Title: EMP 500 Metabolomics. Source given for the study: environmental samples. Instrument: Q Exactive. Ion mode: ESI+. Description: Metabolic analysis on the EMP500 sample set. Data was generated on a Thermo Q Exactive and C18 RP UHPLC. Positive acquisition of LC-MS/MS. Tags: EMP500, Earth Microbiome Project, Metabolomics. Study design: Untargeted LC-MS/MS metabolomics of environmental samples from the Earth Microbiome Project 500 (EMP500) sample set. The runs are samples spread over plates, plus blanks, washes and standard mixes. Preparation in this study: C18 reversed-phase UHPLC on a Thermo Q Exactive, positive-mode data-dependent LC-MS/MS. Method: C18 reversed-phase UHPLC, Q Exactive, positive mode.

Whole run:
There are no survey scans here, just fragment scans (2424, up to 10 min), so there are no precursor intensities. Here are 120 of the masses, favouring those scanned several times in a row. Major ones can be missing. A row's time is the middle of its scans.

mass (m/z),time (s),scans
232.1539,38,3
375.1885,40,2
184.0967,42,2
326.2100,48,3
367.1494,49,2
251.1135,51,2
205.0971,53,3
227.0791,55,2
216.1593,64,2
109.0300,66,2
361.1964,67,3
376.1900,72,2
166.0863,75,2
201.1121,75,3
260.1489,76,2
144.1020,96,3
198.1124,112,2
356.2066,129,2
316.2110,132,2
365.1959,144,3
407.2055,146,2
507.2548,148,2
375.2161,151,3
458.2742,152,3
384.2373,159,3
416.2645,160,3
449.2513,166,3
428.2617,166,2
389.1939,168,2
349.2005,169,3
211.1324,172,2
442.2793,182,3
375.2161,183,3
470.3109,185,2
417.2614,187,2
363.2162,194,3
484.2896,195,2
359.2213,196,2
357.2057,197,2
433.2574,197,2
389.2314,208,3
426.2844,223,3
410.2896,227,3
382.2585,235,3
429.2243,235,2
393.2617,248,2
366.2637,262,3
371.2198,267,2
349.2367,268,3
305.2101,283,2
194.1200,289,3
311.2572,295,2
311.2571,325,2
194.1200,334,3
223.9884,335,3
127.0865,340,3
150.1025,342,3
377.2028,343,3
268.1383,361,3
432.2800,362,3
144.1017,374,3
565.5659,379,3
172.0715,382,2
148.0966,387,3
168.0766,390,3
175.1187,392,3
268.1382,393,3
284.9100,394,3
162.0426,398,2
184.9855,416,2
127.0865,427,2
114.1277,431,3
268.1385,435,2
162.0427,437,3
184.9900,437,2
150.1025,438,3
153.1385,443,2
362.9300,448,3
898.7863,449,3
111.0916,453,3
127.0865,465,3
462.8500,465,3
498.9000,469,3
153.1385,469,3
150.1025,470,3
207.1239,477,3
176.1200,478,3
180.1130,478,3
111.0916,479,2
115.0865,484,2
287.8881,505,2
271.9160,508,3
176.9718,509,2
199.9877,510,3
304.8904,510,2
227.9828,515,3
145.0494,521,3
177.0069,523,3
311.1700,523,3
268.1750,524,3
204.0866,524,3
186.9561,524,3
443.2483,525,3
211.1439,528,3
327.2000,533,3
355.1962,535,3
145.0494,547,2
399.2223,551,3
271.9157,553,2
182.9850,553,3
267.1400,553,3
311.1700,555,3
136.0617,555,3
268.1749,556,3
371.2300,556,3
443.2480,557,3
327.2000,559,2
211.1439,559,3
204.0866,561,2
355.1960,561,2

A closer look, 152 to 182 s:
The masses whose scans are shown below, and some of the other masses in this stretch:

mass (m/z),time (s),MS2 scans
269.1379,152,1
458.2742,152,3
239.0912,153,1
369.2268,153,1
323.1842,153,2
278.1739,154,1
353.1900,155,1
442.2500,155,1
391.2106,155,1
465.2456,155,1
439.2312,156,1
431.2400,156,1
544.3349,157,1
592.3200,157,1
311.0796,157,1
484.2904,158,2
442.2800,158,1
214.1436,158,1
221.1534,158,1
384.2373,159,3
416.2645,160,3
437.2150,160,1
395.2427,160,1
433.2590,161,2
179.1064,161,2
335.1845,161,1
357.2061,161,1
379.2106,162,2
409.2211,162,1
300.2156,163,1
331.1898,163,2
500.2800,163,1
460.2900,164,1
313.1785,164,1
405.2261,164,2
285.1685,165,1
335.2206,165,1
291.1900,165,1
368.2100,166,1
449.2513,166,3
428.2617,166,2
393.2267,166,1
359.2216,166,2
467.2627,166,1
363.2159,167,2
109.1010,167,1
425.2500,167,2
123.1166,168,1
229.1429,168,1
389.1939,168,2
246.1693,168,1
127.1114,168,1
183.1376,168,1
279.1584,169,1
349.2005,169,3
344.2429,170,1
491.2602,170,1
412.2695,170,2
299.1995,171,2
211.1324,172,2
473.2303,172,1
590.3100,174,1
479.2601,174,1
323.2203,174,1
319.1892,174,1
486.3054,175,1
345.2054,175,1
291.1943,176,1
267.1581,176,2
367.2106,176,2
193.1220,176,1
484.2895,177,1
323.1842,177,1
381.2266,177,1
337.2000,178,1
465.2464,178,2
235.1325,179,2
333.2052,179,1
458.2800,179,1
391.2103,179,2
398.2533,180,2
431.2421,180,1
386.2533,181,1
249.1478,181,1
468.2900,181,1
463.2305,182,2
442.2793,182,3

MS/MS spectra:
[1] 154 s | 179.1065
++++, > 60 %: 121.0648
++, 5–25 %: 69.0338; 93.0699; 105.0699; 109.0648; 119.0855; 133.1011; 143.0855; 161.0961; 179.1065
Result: Composition C11H15O2+; not identified further.
Fragment ions: m/z 69.0338 C4H5O+; m/z 93.0699 C7H9+ (C4H6O2 lost); m/z 105.0699 C8H9+ (C3H6O2 lost); m/z 109.0648 C7H9O+ (C4H6O lost); m/z 119.0855 C9H11+ (C2H4O2 lost); m/z 121.0648 C8H9O+ (C3H6O lost); m/z 133.1011 C10H13+ (CH2O2 lost); m/z 143.0855 C11H11+ (2 H2O lost); m/z 161.0961 C11H13O+ (H2O lost); m/z 179.1065 C11H15O2+ precursor

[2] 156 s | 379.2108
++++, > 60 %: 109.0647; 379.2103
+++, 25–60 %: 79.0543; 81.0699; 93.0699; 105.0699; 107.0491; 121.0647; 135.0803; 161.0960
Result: Composition C21H31O6+; not identified further.
Fragment ions: m/z 79.0543 C6H7+; m/z 81.0699 C6H9+; m/z 93.0699 C7H9+; m/z 105.0699 C8H9+; m/z 107.0491 C7H7O+; m/z 109.0647 C7H9O+; m/z 121.0647 C8H9O+; m/z 135.0803 C9H11O+; m/z 161.0960 C11H13O+; m/z 379.2103 C21H31O6+ precursor

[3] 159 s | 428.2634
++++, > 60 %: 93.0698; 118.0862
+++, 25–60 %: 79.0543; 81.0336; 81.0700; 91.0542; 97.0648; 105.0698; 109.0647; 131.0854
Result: Composition C22H38NO7+; not identified further.
Fragment ions: m/z 79.0543 C6H7+; m/z 81.0336 C5H5O+; m/z 81.0700 C6H9+; m/z 91.0542 C7H7+; m/z 93.0698 C7H9+; m/z 97.0648 C6H9O+; m/z 105.0698 C8H9+; m/z 109.0647 C7H9O+; m/z 131.0854 C10H11+

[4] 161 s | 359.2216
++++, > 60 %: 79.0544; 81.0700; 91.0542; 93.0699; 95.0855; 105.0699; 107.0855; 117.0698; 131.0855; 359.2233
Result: Likely formula C22H30O4 ([M+H]+, ion C22H31O4+).
Fragment ions: m/z 79.0544 C6H7+; m/z 81.0700 C6H9+; m/z 91.0542 C7H7+; m/z 93.0699 C7H9+; m/z 95.0855 C7H11+; m/z 105.0699 C8H9+; m/z 107.0855 C8H11+; m/z 117.0698 C9H9+; m/z 131.0855 C10H11+; m/z 359.2233 C22H31O4+ precursor
Chance of each structure for C22H30O4 [M+H]+: Canrenoic acid, CC12CCC(=O)C=C1C=CC1C2CCC2(C)C1CCC2(O)CCC(=O)O 0.24; 13-epi-13-J4-NeuroP, CCC1C(=O)C=CC1C=CC(O)CC=CCC=CCC=CCCC(=O)O 0.04; something else 0.72

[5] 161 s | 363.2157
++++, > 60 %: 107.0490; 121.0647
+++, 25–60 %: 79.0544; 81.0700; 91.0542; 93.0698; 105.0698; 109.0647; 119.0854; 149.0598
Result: Composition C21H31O5+; not identified further.
Fragment ions: m/z 79.0544 C6H7+; m/z 81.0700 C6H9+; m/z 91.0542 C7H7+; m/z 93.0698 C7H9+; m/z 105.0698 C8H9+; m/z 107.0490 C7H7O+; m/z 109.0647 C7H9O+; m/z 119.0854 C9H11+; m/z 121.0647 C8H9O+; m/z 149.0598 C9H9O2+

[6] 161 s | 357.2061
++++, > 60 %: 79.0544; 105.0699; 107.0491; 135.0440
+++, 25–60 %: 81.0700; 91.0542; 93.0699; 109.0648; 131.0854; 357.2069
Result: Composition C22H29O4+; not identified further.
Fragment ions: m/z 79.0544 C6H7+; m/z 81.0700 C6H9+; m/z 91.0542 C7H7+; m/z 93.0699 C7H9+; m/z 105.0699 C8H9+; m/z 107.0491 C7H7O+; m/z 109.0648 C7H9O+; m/z 131.0854 C10H11+; m/z 135.0440 C8H7O2+; m/z 357.2069 C22H29O4+ precursor

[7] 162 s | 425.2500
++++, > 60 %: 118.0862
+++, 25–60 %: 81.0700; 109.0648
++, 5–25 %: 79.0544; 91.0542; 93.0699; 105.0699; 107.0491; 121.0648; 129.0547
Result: Fragments with one fitting formula: 129.0547 C6H9O3+, 121.0648 C8H9O+, 118.0862 C5H12NO2+, 109.0648 C7H9O+, 107.0491 C7H7O+, 105.0699 C8H9+, 93.0699 C7H9+, 91.0542 C7H7+, 81.0700 C6H9+, 79.0544 C6H7+. Possible markers: 91.0542 (benzyl or tropylium). Formula: undetermined. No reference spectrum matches.

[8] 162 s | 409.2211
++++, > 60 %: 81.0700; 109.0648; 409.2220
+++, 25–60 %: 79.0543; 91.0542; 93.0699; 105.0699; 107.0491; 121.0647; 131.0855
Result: C22H32O7, [M+H]+: CC(=O)OC1C(O)C2C(C)C3=CC(=O)OC3(O)CC2C2(C)CCCC(C)(CO)C12 or an isomer (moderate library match).
Fragment ions: m/z 79.0543 C6H7+; m/z 81.0700 C6H9+; m/z 91.0542 C7H7+; m/z 93.0699 C7H9+; m/z 105.0699 C8H9+; m/z 109.0648 C7H9O+; m/z 121.0647 C8H9O+; m/z 131.0855 C10H11+; m/z 409.2220 C22H33O7+ precursor

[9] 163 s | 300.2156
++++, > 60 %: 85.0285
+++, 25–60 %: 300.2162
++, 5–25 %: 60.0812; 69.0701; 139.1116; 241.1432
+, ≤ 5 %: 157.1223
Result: [M+H]+ of CAR 9:1, C16H29NO4 (rule-based lipid annotation).
Fragment ions: m/z 60.0812 C3H10N+; m/z 69.0701 C5H9+; m/z 85.0285 C4H5O2+; m/z 139.1116 C9H15O+; m/z 241.1432 C13H21O4+ (C3H9N lost); m/z 300.2162 C16H30NO4+ precursor

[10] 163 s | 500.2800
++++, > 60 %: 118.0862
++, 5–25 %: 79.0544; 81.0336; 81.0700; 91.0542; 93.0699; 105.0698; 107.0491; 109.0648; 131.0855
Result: Fragments with one fitting formula: 131.0855 C10H11+, 118.0862 C5H12NO2+, 109.0648 C7H9O+, 107.0491 C7H7O+, 105.0698 C8H9+, 93.0699 C7H9+, 91.0542 C7H7+, 81.0700 C6H9+, 81.0336 C5H5O+, 79.0544 C6H7+. Formula: undetermined. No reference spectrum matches.

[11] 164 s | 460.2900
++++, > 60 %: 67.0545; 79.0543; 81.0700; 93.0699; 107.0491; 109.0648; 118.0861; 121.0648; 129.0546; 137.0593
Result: Likely formula C23H41NO8 ([M+H]+, ion C23H42NO8+). This scan alone may not settle the call.
Fragment ions: m/z 67.0545 C5H7+; m/z 79.0543 C6H7+; m/z 81.0700 C6H9+; m/z 93.0699 C7H9+; m/z 107.0491 C7H7O+; m/z 109.0648 C7H9O+; m/z 118.0861 C5H12NO2+; m/z 121.0648 C8H9O+; m/z 129.0546 C6H9O3+; m/z 137.0593 C8H9O2+

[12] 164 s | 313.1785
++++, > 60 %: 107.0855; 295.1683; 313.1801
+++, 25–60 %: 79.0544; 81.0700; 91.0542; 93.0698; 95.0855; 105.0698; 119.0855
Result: Composition C20H25O3+; not identified further.
Fragment ions: m/z 79.0544 C6H7+; m/z 81.0700 C6H9+; m/z 91.0542 C7H7+; m/z 93.0698 C7H9+; m/z 95.0855 C7H11+; m/z 105.0698 C8H9+; m/z 107.0855 C8H11+; m/z 119.0855 C9H11+; m/z 295.1683 C20H23O2+ (H2O lost); m/z 313.1801 C20H25O3+ precursor

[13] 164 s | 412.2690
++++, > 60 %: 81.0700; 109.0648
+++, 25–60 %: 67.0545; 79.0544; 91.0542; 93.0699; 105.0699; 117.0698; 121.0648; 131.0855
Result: Composition C22H38NO6+; not identified further.
Fragment ions: m/z 67.0545 C5H7+; m/z 79.0544 C6H7+; m/z 81.0700 C6H9+; m/z 91.0542 C7H7+; m/z 93.0699 C7H9+; m/z 105.0699 C8H9+; m/z 109.0648 C7H9O+; m/z 117.0698 C9H9+; m/z 121.0648 C8H9O+; m/z 131.0855 C10H11+

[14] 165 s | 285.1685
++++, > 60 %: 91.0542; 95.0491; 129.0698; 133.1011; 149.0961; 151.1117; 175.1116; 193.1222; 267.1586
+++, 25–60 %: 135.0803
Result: Composition C15H25O5+; not identified further.
Fragment ions: m/z 91.0542 C7H7+; m/z 95.0491 C6H7O+; m/z 129.0698 C10H9+; m/z 133.1011 C10H13+; m/z 135.0803 C9H11O+; m/z 149.0961 C10H13O+; m/z 151.1117 C10H15O+; m/z 175.1116 C12H15O+; m/z 193.1222 C12H17O2+ (C3H8O3 lost); m/z 267.1586 C15H23O4+ (H2O lost)

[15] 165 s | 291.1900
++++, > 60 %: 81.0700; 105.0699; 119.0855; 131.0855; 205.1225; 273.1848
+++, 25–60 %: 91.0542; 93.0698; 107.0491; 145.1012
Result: Fragments with one fitting formula: 145.1012 C11H13+, 131.0855 C10H11+, 119.0855 C9H11+, 105.0699 C8H9+, 93.0698 C7H9+, 91.0542 C7H7+, 81.0700 C6H9+. Possible markers: 91.0542 (benzyl or tropylium). Formula: undetermined. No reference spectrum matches.

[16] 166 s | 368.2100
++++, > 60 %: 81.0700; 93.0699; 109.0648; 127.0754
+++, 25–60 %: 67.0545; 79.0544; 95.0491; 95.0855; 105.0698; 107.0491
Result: Fragments with one fitting formula: 127.0754 C7H11O2+, 109.0648 C7H9O+, 107.0491 C7H7O+, 105.0698 C8H9+, 95.0855 C7H11+, 95.0491 C6H7O+, 93.0699 C7H9+, 81.0700 C6H9+, 79.0544 C6H7+, 67.0545 C5H7+. Candidate ion formulas, none certain: C16H34NO6S+, score 0.34. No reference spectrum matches.

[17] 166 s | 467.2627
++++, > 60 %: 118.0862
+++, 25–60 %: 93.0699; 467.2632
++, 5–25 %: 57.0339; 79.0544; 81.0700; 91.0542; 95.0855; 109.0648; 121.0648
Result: Likely formula C23H40O8 ([M+Na]+, ion C23H40NaO8+). This scan alone may not settle the call.
Fragment ions: m/z 57.0339 C3H5O+; m/z 79.0544 C6H7+; m/z 81.0700 C6H9+; m/z 91.0542 C7H7+; m/z 93.0699 C7H9+; m/z 95.0855 C7H11+; m/z 109.0648 C7H9O+; m/z 121.0648 C8H9O+; m/z 467.2632 C23H40NaO8+ precursor

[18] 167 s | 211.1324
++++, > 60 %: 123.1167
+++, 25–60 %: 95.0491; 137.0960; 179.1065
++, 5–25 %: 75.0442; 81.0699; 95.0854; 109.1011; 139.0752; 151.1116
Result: Composition C12H19O3+; not identified further.
Fragment ions: m/z 75.0442 C3H7O2+; m/z 81.0699 C6H9+; m/z 95.0491 C6H7O+; m/z 95.0854 C7H11+; m/z 109.1011 C8H13+; m/z 123.1167 C9H15+ (C3H4O3 lost); m/z 137.0960 C9H13O+ (C3H6O2 lost); m/z 139.0752 C8H11O2+ (C4H8O lost); m/z 151.1116 C10H15O+ (C2H4O2 lost); m/z 179.1065 C11H15O2+ (CH4O lost)

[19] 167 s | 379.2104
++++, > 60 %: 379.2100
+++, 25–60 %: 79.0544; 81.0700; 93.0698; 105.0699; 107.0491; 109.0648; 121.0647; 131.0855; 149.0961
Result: Likely formula C21H30O6 ([M+H]+, ion C21H31O6+).
Fragment ions: m/z 79.0544 C6H7+; m/z 81.0700 C6H9+; m/z 93.0698 C7H9+; m/z 105.0699 C8H9+; m/z 107.0491 C7H7O+; m/z 109.0648 C7H9O+; m/z 121.0647 C8H9O+; m/z 131.0855 C10H11+; m/z 149.0961 C10H13O+; m/z 379.2100 C21H31O6+ precursor

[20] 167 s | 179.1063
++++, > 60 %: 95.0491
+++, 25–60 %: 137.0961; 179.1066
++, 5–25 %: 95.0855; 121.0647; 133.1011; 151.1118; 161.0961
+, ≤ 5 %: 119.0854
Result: Composition C11H15O2+; not identified further.
Fragment ions: m/z 95.0491 C6H7O+ (C5H8O lost); m/z 95.0855 C7H11+ (C4H4O2 lost); m/z 119.0854 C9H11+ (C2H4O2 lost); m/z 121.0647 C8H9O+ (C3H6O lost); m/z 133.1011 C10H13+ (CH2O2 lost); m/z 137.0961 C9H13O+ (C2H2O lost); m/z 151.1118 C10H15O+ (CO lost); m/z 161.0961 C11H13O+ (H2O lost); m/z 179.1066 C11H15O2+ precursor

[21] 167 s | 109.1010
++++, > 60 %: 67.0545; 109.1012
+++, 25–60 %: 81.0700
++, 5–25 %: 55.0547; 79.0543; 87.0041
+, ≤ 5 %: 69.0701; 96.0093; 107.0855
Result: Composition C8H13+; not identified further.
Fragment ions: m/z 55.0547 C4H7+ (C4H6 lost); m/z 67.0545 C5H7+ (C3H6 lost); m/z 79.0543 C6H7+ (C2H6 lost); m/z 81.0700 C6H9+ (C2H4 lost); m/z 109.1012 C8H13+ precursor

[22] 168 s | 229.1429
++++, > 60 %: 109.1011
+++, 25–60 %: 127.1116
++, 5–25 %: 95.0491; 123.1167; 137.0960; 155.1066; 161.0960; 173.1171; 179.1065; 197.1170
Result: Likely formula C12H20O4 ([M+H]+, ion C12H21O4+).
Fragment ions: m/z 95.0491 C6H7O+; m/z 109.1011 C8H13+; m/z 123.1167 C9H15+; m/z 127.1116 C8H15O+; m/z 137.0960 C9H13O+ (C3H8O3 lost); m/z 155.1066 C9H15O2+ (C3H6O2 lost); m/z 161.0960 C11H13O+; m/z 173.1171 C9H17O3+ (C3H4O lost); m/z 179.1065 C11H15O2+; m/z 197.1170 C11H17O3+ (CH4O lost)

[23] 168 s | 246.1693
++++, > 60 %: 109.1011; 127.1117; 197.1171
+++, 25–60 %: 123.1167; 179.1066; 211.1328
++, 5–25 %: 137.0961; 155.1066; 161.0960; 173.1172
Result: Comes out with scan 22, and the two masses fit one molecule, C12H20O4, as [M+H]+ there and [M+NH4]+ here. That would make the ion C12H24NO4+.
Fragment ions: m/z 109.1011 C8H13+; m/z 123.1167 C9H15+; m/z 127.1117 C8H15O+; m/z 137.0961 C9H13O+; m/z 155.1066 C9H15O2+ (C3H9NO2 lost); m/z 161.0960 C11H13O+; m/z 173.1172 C9H17O3+ (C3H7NO lost); m/z 179.1066 C11H15O2+; m/z 197.1171 C11H17O3+; m/z 211.1328 C12H19O3+ (H2O + NH3 lost)

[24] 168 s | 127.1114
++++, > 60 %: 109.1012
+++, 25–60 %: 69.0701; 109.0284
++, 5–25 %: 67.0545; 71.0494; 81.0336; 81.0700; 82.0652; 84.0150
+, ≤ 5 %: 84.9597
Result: Composition C8H15O+; not identified further.
Fragment ions: m/z 67.0545 C5H7+ (C3H8O lost); m/z 69.0701 C5H9+ (C3H6O lost); m/z 71.0494 C4H7O+ (C4H8 lost); m/z 81.0700 C6H9+ (C2H6O lost); m/z 109.1012 C8H13+ (H2O lost)
Chance of each structure for C8H14O [M+H]+: sulcatone, CC(=O)CCC=C(C)C 0.08; 5-Octen-2-one, CCC=CCCC(C)=O 0.05; 5-Methyl-5-hepten-2-one, CC=C(C)CCC(C)=O 0.05; something else 0.82

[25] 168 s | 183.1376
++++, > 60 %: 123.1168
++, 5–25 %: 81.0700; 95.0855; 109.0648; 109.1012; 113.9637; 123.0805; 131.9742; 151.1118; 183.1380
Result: Likely formula C11H18O2 ([M+H]+, ion C11H19O2+).
Fragment ions: m/z 81.0700 C6H9+; m/z 95.0855 C7H11+ (C4H8O2 lost); m/z 109.0648 C7H9O+ (C4H10O lost); m/z 109.1012 C8H13+ (C3H6O2 lost); m/z 123.0805 C8H11O+ (C3H8O lost); m/z 123.1168 C9H15+ (C2H4O2 lost); m/z 151.1118 C10H15O+ (CH4O lost); m/z 183.1380 C11H19O2+ precursor
Chance of each structure for C11H18O2 [M+H]+: CC1(C)CCCC2(C)OC(=O)CC12 0.09; 6-(3-hexenyl)tetrahydro-2H-pyran-2-one, CCC=CCCC1CCCC(=O)O1 0.07; something else 0.84

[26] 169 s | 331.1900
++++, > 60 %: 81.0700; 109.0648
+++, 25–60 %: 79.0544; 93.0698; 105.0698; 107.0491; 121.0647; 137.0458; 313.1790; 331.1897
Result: Composition C20H27O4+; not identified further.
Fragment ions: m/z 79.0544 C6H7+; m/z 81.0700 C6H9+; m/z 93.0698 C7H9+; m/z 105.0698 C8H9+; m/z 107.0491 C7H7O+; m/z 109.0648 C7H9O+; m/z 121.0647 C8H9O+; m/z 313.1790 C20H25O3+ (H2O lost); m/z 331.1897 C20H27O4+ precursor

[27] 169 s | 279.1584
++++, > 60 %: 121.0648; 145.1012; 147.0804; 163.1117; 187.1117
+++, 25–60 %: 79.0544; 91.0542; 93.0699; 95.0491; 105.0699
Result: Composition C16H23O4+; not identified further.
Fragment ions: m/z 79.0544 C6H7+; m/z 91.0542 C7H7+; m/z 93.0699 C7H9+; m/z 95.0491 C6H7O+; m/z 105.0699 C8H9+; m/z 121.0648 C8H9O+; m/z 145.1012 C11H13+; m/z 147.0804 C10H11O+; m/z 163.1117 C11H15O+; m/z 187.1117 C13H15O+ (C3H8O3 lost)

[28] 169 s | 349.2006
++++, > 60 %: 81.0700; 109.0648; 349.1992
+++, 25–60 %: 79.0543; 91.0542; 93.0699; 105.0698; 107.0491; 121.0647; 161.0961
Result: Composition C20H29O5+; not identified further.
Fragment ions: m/z 79.0543 C6H7+; m/z 81.0700 C6H9+; m/z 91.0542 C7H7+; m/z 93.0699 C7H9+; m/z 105.0698 C8H9+; m/z 107.0491 C7H7O+; m/z 109.0648 C7H9O+; m/z 121.0647 C8H9O+; m/z 161.0961 C11H13O+; m/z 349.1992 C20H29O5+ precursor

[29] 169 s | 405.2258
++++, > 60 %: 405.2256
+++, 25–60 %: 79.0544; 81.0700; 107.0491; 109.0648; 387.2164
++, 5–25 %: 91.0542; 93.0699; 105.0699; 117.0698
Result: Formula only (level 4): ion C23H33O6+; adduct uncertain.
Fragment ions: m/z 79.0544 C6H7+; m/z 81.0700 C6H9+; m/z 91.0542 C7H7+; m/z 93.0699 C7H9+; m/z 105.0699 C8H9+; m/z 107.0491 C7H7O+; m/z 109.0648 C7H9O+; m/z 117.0698 C9H9+; m/z 387.2164 C23H31O5+ (H2O lost); m/z 405.2256 C23H33O6+ precursor

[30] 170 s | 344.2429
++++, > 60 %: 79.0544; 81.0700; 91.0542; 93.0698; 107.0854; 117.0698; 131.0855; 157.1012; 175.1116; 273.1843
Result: Composition C18H34NO5+; not identified further.
Fragment ions: m/z 79.0544 C6H7+; m/z 81.0700 C6H9+; m/z 91.0542 C7H7+; m/z 93.0698 C7H9+; m/z 107.0854 C8H11+; m/z 117.0698 C9H9+; m/z 131.0855 C10H11+; m/z 157.1012 C12H13+; m/z 175.1116 C12H15O+; m/z 273.1843 C18H25O2+

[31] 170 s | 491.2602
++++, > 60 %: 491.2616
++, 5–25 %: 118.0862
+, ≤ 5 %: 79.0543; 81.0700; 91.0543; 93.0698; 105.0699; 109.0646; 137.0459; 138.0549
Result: Fragments with one fitting formula: 118.0862 C5H12NO2+, 105.0699 C8H9+, 93.0698 C7H9+, 91.0543 C7H7+, 81.0700 C6H9+, 79.0543 C6H7+. Possible markers: 91.0543 (benzyl or tropylium). Candidate ion formulas, none certain: C23H43N2O5S2+, score 0.10. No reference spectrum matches.

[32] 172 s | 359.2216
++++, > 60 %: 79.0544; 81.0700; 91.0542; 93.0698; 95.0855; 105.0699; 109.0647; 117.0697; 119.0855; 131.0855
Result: Composition C22H31O4+; not identified further.
Fragment ions: m/z 79.0544 C6H7+; m/z 81.0700 C6H9+; m/z 91.0542 C7H7+; m/z 93.0698 C7H9+; m/z 95.0855 C7H11+; m/z 105.0699 C8H9+; m/z 109.0647 C7H9O+; m/z 117.0697 C9H9+; m/z 119.0855 C9H11+; m/z 131.0855 C10H11+

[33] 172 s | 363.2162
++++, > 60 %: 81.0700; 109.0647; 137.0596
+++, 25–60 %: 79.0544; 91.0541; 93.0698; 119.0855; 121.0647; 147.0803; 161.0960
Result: Likely formula C21H30O5 ([M+H]+, ion C21H31O5+).
Fragment ions: m/z 79.0544 C6H7+; m/z 81.0700 C6H9+; m/z 91.0541 C7H7+; m/z 93.0698 C7H9+; m/z 109.0647 C7H9O+; m/z 119.0855 C9H11+; m/z 121.0647 C8H9O+; m/z 137.0596 C8H9O2+; m/z 147.0803 C10H11O+; m/z 161.0960 C11H13O+

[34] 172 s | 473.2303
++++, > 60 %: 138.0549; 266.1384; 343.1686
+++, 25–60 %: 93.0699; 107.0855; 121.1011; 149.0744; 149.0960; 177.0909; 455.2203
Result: Tentative composition C22H37N2O7S+.
Fragment ions: m/z 93.0699 C7H9+; m/z 107.0855 C8H11+; m/z 121.1011 C9H13+; m/z 138.0549 C7H8NO2+; m/z 149.0744 C5H13N2OS+; m/z 149.0960 C10H13O+; m/z 177.0909 C11H13O2+; m/z 266.1384 C14H20NO4+; m/z 343.1686 C16H27N2O4S+; m/z 455.2203 C22H35N2O6S+ (H2O lost)

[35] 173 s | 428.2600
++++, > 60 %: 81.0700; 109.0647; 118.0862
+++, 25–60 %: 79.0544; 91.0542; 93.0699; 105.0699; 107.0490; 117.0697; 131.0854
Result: Tentative composition C20H39NNaO7+. This ion alone may not settle the call.
Fragment ions: m/z 79.0544 C6H7+; m/z 81.0700 C6H9+; m/z 91.0542 C7H7+; m/z 93.0699 C7H9+; m/z 105.0699 C8H9+; m/z 107.0490 C7H7O+; m/z 109.0647 C7H9O+; m/z 117.0697 C9H9+; m/z 118.0862 C5H12NO2+; m/z 131.0854 C10H11+

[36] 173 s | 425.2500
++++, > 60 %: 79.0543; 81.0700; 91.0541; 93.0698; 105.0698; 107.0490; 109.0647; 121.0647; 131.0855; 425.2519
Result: Fragments with one fitting formula: 131.0855 C10H11+, 109.0647 C7H9O+, 105.0698 C8H9+, 93.0698 C7H9+, 91.0541 C7H7+, 81.0700 C6H9+, 79.0543 C6H7+. Possible markers: 91.0541 (benzyl or tropylium). Formula: undetermined. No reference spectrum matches.

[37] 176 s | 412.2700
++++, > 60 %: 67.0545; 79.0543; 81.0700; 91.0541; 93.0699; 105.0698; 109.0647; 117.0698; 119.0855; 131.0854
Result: Likely formula C22H34O6 ([M+NH4]+, ion C22H38NO6+).
Fragment ions: m/z 67.0545 C5H7+; m/z 79.0543 C6H7+; m/z 81.0700 C6H9+; m/z 91.0541 C7H7+; m/z 93.0699 C7H9+; m/z 105.0698 C8H9+; m/z 109.0647 C7H9O+; m/z 117.0698 C9H9+; m/z 119.0855 C9H11+; m/z 131.0854 C10H11+

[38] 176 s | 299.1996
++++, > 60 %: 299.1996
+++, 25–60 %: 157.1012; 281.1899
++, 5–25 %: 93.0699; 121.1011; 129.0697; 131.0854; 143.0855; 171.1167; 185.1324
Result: Composition C20H27O2+; not identified further.
Fragment ions: m/z 93.0699 C7H9+; m/z 121.1011 C9H13+; m/z 129.0697 C10H9+; m/z 131.0854 C10H11+; m/z 143.0855 C11H11+; m/z 157.1012 C12H13+; m/z 171.1167 C13H15+; m/z 185.1324 C14H17+; m/z 281.1899 C20H25O+ (H2O lost); m/z 299.1996 C20H27O2+ precursor

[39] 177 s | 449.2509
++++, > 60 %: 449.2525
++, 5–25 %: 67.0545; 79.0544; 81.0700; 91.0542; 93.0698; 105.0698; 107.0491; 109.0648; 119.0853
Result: Likely formula C23H38O7 ([M+Na]+, ion C23H38NaO7+). This ion alone may not settle the call.
Fragment ions: m/z 67.0545 C5H7+; m/z 79.0544 C6H7+; m/z 81.0700 C6H9+; m/z 91.0542 C7H7+; m/z 93.0698 C7H9+; m/z 105.0698 C8H9+; m/z 107.0491 C7H7O+; m/z 109.0648 C7H9O+; m/z 119.0853 C9H11+; m/z 449.2525 C23H38NaO7+ precursor

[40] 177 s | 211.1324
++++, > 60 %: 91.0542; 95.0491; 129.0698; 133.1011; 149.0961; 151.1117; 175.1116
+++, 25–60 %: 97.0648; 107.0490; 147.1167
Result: Comes out with scan 22, and the two masses fit one molecule, C12H20O4, as [M+H]+ there and [M+H-H2O]+ here. So this ion is probably C12H19O3+.
Fragment ions: m/z 91.0542 C7H7+; m/z 95.0491 C6H7O+; m/z 97.0648 C6H9O+; m/z 107.0490 C7H7O+; m/z 129.0698 C10H9+; m/z 133.1011 C10H13+ (C2H6O3 lost); m/z 147.1167 C11H15+ (CH2O2 + H2O lost); m/z 149.0961 C10H13O+ (C2H6O2 lost); m/z 151.1117 C10H15O+ (C2H4O2 lost); m/z 175.1116 C12H15O+ (2 H2O lost)

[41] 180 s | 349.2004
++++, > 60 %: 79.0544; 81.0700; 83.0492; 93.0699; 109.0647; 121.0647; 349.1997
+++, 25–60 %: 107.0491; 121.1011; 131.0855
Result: Likely formula C20H28O5 ([M+H]+, ion C20H29O5+).
Fragment ions: m/z 79.0544 C6H7+; m/z 81.0700 C6H9+; m/z 83.0492 C5H7O+; m/z 93.0699 C7H9+; m/z 107.0491 C7H7O+; m/z 109.0647 C7H9O+; m/z 121.0647 C8H9O+; m/z 121.1011 C9H13+; m/z 131.0855 C10H11+; m/z 349.1997 C20H29O5+ precursor

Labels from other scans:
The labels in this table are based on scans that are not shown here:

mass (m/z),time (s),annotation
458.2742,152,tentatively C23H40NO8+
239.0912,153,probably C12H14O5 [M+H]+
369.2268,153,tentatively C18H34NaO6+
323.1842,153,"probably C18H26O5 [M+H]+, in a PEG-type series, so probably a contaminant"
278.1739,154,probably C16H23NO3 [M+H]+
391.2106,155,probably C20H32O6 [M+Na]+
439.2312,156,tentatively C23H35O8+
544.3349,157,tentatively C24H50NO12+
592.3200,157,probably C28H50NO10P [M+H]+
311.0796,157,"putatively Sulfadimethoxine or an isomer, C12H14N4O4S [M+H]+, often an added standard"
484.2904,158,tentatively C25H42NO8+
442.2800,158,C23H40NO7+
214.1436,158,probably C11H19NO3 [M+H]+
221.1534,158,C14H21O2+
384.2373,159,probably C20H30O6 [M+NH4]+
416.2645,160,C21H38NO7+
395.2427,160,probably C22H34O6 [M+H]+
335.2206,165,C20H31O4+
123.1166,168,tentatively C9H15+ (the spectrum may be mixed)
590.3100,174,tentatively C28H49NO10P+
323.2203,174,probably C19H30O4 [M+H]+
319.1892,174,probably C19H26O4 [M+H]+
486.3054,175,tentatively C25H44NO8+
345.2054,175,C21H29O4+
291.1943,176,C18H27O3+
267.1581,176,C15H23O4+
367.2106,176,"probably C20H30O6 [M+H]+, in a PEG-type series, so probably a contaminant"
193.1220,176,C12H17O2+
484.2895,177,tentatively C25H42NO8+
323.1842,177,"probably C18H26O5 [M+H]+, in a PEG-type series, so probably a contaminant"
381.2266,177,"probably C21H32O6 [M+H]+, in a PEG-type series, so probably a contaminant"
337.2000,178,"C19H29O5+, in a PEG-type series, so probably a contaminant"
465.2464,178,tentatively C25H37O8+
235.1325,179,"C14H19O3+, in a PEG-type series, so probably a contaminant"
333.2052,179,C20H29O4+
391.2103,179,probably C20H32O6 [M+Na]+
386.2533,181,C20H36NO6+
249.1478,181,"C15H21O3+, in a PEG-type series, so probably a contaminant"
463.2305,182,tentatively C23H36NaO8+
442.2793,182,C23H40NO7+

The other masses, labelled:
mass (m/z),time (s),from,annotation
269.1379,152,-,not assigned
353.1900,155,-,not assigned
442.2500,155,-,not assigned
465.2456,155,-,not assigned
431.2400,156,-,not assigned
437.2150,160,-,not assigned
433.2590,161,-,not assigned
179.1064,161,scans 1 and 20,C11H15O2+
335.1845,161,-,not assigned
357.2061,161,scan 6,C22H29O4+
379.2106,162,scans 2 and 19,probably C21H30O6 [M+H]+
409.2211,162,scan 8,"tentatively CC(=O)OC1C(O)C2C(C)C3=CC(=O)OC3(O)CC2C2(C)CCCC(C)(CO)C12 or an isomer, C22H32O7 [M+H]+"
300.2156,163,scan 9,"CAR 9:1, C16H29NO4 [M+H]+"
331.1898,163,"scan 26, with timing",probably [M+H-2H2O]+ of the molecule that gives 384.2373 (C20H30O6)
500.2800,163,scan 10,not assigned
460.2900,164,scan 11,probably C23H41NO8 [M+H]+
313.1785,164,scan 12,C20H25O3+
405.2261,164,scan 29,C23H33O6+
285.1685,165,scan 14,C15H25O5+
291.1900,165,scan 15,not assigned
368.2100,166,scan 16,not assigned
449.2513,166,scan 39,probably C23H38O7 [M+Na]+
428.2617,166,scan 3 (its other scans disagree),C22H38NO7+
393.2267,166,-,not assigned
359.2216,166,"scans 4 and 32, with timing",probably [M+H-2H2O]+ of the molecule that gives 412.2695 (C22H34O6)
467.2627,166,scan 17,probably C23H40O8 [M+Na]+
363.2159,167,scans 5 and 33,probably C21H30O5 [M+H]+
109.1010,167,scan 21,C8H13+
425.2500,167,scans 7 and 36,not assigned
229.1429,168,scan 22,probably C12H20O4 [M+H]+
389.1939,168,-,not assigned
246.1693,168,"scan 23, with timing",probably [M+NH4]+ of the molecule that gives 229.1429 (C12H20O4)
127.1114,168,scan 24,C8H15O+
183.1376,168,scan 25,probably C11H18O2 [M+H]+
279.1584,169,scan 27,"C16H23O4+, in a PEG-type series, so probably a contaminant"
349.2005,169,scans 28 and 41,probably C20H28O5 [M+H]+
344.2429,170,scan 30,C18H34NO5+
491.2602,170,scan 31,not assigned
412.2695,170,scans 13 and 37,probably C22H34O6 [M+NH4]+
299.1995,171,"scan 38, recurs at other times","C20H27O2+ (perhaps background, or a peak's tail)"
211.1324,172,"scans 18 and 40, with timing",probably [M+H-H2O]+ of the molecule that gives 229.1429 (C12H20O4)
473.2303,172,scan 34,tentatively C22H37N2O7S+
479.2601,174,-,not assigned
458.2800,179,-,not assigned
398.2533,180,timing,"probably [M+NH4]+ of the molecule that gives 381.2266 (C21H32O6), in a PEG-type series, so probably a contaminant"
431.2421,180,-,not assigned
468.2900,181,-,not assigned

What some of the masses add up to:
- At 159 s, 2 masses probably come from one molecule, C20H30O6: 384.2373 [M+NH4]+ and 331.1898 [M+H-2H2O]+.
- At 168 s, 3 masses probably come from one molecule, C12H20O4: 229.1429 [M+H]+, 246.1693 [M+NH4]+ and 211.1324 [M+H-H2O]+.
- At 170 s, 2 masses probably come from one molecule, C22H34O6: 412.2695 [M+NH4]+ and 359.2216 [M+H-2H2O]+.
- At 177 s, 2 masses probably come from one molecule, C21H32O6, in a PEG-type series, so probably a contaminant: 381.2266 [M+H]+ and 398.2533 [M+NH4]+.